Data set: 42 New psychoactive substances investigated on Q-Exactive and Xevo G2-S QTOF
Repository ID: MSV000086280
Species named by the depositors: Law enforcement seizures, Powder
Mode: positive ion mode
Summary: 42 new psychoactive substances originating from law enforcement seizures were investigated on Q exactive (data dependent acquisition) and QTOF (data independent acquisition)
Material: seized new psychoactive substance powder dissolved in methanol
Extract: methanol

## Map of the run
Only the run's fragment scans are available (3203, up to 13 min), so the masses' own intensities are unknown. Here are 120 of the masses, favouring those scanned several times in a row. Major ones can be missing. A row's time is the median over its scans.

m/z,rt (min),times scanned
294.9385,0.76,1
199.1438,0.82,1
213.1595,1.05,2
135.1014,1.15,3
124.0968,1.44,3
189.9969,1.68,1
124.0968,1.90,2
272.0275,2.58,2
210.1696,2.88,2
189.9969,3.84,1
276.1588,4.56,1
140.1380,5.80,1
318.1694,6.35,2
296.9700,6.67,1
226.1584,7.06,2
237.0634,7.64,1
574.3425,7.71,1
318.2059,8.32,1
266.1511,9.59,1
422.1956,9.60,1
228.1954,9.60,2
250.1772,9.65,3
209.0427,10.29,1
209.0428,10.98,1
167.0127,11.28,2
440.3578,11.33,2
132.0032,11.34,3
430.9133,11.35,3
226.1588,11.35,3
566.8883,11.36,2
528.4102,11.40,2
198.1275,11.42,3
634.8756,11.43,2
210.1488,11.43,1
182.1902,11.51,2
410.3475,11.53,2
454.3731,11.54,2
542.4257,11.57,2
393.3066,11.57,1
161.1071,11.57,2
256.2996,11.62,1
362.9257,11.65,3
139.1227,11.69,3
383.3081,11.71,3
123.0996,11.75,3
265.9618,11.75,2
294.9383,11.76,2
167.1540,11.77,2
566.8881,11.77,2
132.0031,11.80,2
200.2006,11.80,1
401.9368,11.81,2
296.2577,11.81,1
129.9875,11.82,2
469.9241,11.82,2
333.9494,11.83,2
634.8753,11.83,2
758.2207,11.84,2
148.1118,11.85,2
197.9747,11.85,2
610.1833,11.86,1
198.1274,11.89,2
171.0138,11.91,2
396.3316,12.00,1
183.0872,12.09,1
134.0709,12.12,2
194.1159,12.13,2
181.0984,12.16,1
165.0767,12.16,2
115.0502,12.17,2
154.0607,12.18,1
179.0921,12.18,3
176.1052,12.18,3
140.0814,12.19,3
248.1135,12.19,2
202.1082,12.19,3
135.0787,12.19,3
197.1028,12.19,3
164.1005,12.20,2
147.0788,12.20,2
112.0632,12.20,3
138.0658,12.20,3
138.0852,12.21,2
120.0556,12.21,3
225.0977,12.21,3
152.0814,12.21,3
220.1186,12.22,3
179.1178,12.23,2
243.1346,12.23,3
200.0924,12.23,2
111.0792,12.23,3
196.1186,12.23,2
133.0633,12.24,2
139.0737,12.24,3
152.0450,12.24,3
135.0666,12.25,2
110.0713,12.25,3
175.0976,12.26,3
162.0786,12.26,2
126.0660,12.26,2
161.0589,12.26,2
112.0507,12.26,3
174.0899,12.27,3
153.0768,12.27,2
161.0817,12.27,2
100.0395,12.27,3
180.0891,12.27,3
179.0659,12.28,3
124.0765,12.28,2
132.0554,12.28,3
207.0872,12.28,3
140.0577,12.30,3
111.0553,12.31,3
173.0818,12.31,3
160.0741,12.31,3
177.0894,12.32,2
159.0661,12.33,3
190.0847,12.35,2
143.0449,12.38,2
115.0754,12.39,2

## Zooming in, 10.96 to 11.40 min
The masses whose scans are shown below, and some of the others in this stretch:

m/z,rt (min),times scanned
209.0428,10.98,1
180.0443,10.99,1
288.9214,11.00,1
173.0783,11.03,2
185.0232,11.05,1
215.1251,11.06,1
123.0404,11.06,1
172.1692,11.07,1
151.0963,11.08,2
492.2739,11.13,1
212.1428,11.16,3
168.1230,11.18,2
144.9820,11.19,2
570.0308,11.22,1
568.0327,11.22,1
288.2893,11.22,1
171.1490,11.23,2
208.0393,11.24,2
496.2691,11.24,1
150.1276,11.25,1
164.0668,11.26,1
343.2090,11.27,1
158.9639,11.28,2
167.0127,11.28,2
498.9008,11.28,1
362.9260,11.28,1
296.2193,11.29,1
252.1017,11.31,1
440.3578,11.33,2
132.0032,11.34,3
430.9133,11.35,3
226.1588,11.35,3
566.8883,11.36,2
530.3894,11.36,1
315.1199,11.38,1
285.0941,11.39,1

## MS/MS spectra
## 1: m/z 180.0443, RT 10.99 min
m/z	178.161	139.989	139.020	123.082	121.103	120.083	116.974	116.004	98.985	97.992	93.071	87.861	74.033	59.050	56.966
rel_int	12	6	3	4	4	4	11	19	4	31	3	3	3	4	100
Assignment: Reads as calcium adduct ion (CaC6H10N3O+). Confidence 0.62.

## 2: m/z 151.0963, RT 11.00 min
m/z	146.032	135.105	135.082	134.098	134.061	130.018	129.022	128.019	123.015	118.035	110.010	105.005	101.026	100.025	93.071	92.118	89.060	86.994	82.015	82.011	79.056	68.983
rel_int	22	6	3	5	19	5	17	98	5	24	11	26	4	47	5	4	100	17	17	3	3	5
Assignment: [M+H]+ of C6H14O4, probably Triethylene glycol, OCCOCCOCCO.

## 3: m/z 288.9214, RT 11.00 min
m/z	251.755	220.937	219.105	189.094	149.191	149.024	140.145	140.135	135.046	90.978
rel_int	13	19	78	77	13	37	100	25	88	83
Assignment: Reads as inorganic or metal-containing ion. This scan alone may not settle the call. Confidence 0.76.

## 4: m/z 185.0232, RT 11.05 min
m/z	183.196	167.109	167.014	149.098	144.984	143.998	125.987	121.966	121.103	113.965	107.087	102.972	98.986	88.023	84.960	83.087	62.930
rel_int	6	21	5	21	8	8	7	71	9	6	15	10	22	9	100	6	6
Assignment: Reads as calcium adduct ion (CaC6H8N3Na+). Confidence 0.73.

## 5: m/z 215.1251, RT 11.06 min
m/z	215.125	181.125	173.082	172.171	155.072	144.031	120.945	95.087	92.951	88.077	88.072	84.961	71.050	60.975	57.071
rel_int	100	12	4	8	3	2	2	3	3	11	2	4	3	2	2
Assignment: Fragments with one fitting formula: 57.071 C4H9+. Formula: undetermined. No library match.

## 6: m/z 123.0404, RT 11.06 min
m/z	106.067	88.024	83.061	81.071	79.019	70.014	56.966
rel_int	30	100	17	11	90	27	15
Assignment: Formula: undetermined. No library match.

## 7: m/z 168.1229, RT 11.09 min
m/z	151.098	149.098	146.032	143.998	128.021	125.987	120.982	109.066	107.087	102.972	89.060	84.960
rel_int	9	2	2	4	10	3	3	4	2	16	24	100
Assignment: C6H18NO4+; most likely C6H14O4 as [M+NH4]+. No structure assigned. Much of the strong signal is not assigned to this ion.

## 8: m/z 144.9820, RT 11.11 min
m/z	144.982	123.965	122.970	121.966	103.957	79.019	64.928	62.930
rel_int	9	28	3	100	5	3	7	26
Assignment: Reads as inorganic or metal-containing ion. Confidence 0.80.

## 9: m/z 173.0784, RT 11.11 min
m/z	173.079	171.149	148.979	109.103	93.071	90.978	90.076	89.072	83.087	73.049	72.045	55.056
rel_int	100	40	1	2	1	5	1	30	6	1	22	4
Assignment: Ion formula C6H14NaO4+; adduct and structure open. Another ion of the same compound would help confirm this.

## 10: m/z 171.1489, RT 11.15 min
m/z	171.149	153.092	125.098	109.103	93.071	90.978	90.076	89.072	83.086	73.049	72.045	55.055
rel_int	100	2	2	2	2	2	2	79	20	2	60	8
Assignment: C9H19N2O+; most likely C9H18N2O as [M+H]+. No structure assigned. Confidence 0.90.
Annotated peaks: m/z 55.055 C4H7+ loss of C5H12N2O; m/z 72.045 C3H6NO+ loss of C6H13N; m/z 83.086 C6H11+ loss of C3H8N2O; m/z 89.072 C3H9N2O+ loss of C6H10; m/z 171.149 C9H19N2O+ precursor
Structure candidates for C9H18N2O [M+H]+, most likely first: 3-Cyclohexyl-1,1-dimethylurea, CN(C)C(=O)NC1CCCCC1, p=28%; something else, p=72%

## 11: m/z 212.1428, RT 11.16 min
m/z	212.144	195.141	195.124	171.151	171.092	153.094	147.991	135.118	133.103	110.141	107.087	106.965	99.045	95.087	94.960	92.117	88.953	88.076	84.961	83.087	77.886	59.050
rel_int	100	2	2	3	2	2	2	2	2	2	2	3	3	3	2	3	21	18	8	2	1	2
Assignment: Tentative composition C13H19NNa+. Another ion of the same compound would help confirm this.

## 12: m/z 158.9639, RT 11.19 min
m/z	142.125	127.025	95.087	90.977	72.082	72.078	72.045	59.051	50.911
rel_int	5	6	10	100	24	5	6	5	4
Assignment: Formula: undetermined. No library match.

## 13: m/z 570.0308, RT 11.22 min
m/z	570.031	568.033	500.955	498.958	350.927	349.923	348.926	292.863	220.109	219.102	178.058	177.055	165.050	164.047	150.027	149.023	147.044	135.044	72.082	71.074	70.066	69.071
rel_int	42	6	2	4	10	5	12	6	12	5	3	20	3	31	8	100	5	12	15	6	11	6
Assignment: Fragments with one fitting formula: 72.082 C4H10N+, 70.066 C4H8N+, 69.071 C5H9+. Formula: undetermined. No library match.

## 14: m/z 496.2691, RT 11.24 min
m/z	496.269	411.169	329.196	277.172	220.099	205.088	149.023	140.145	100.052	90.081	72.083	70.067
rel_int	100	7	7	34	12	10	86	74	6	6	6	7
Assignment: Fragments with one fitting formula: 140.145 C9H18N+, 70.067 C4H8N+. Formula: undetermined. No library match.

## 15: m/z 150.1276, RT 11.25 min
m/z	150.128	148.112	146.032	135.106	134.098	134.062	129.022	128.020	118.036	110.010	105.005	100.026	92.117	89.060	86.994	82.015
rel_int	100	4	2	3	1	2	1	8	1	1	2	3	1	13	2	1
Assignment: Ion formula C10H16N+; adduct and structure open. This scan alone may not settle the call.

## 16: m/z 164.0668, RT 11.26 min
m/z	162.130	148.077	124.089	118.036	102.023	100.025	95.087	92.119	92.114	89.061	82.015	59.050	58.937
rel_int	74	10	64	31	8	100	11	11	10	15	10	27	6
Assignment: Formula: undetermined. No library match.

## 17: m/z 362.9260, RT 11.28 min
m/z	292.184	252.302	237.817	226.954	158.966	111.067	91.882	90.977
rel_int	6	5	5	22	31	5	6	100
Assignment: Reads as salt cluster ion. Confidence 0.80.

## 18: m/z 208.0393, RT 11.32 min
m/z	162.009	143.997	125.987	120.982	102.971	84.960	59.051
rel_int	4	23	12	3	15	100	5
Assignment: Reads as calcium adduct ion (CaC7H10N3O2+). Confidence 0.80.

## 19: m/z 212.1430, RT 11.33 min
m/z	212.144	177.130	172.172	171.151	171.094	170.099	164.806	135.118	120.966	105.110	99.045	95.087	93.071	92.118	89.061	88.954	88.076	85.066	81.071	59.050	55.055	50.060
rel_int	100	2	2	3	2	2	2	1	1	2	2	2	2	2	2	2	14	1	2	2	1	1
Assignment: Tentative composition C13H19NNa+. Another ion of the same compound would help confirm this.

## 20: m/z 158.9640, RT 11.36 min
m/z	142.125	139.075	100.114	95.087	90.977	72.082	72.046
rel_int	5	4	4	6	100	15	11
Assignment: Formula: undetermined. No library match.

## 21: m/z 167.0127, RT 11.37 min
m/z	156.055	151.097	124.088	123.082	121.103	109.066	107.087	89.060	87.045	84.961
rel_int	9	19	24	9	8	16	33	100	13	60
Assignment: Reads as calcium adduct ion (CaC5H7N2O2+). This scan alone may not settle the call. Confidence 0.86.

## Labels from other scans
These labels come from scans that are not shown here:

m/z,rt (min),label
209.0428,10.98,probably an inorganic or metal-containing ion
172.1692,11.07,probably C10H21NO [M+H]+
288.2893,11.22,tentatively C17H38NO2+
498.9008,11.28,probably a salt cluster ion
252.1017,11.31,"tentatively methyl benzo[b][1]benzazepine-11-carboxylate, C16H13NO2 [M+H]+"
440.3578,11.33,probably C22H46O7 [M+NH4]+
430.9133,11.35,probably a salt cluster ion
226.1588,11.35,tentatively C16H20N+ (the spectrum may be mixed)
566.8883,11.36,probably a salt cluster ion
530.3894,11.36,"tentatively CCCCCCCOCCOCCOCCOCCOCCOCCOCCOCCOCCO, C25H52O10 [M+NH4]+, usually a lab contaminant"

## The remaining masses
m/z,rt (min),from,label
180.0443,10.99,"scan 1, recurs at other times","probably a calcium adduct ion (perhaps background, or a peak's tail)"
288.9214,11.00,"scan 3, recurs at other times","probably an inorganic or metal-containing ion (perhaps background, or a peak's tail)"
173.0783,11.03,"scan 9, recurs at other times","probably C6H14NaO4+ (perhaps background, or a peak's tail)"
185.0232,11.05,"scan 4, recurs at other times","probably a calcium adduct ion (perhaps background, or a peak's tail)"
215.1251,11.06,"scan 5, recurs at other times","unknown (perhaps background, or a peak's tail)"
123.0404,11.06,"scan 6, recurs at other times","unknown (perhaps background, or a peak's tail)"
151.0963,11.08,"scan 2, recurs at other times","likely Triethylene glycol, C6H14O4 [M+H]+, usually a lab contaminant (perhaps background, or a peak's tail)"
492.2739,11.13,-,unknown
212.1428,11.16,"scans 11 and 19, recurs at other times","tentatively C13H19NNa+ (perhaps background, or a peak's tail)"
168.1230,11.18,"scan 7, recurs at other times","probably C6H14O4 [M+NH4]+ (the spectrum may be mixed) (perhaps background, or a peak's tail)"
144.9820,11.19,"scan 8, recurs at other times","probably an inorganic or metal-containing ion (perhaps background, or a peak's tail)"
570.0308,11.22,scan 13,unknown
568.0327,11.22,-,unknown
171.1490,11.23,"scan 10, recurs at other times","probably C9H18N2O [M+H]+ (perhaps background, or a peak's tail)"
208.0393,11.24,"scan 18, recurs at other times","probably a calcium adduct ion (perhaps background, or a peak's tail)"
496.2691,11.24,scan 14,unknown
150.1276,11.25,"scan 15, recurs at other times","probably C10H16N+ (perhaps background, or a peak's tail)"
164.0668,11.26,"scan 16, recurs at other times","unknown (perhaps background, or a peak's tail)"
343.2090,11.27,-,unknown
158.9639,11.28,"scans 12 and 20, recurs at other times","unknown (perhaps background, or a peak's tail)"
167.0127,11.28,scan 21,probably a calcium adduct ion
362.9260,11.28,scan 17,probably a salt cluster ion
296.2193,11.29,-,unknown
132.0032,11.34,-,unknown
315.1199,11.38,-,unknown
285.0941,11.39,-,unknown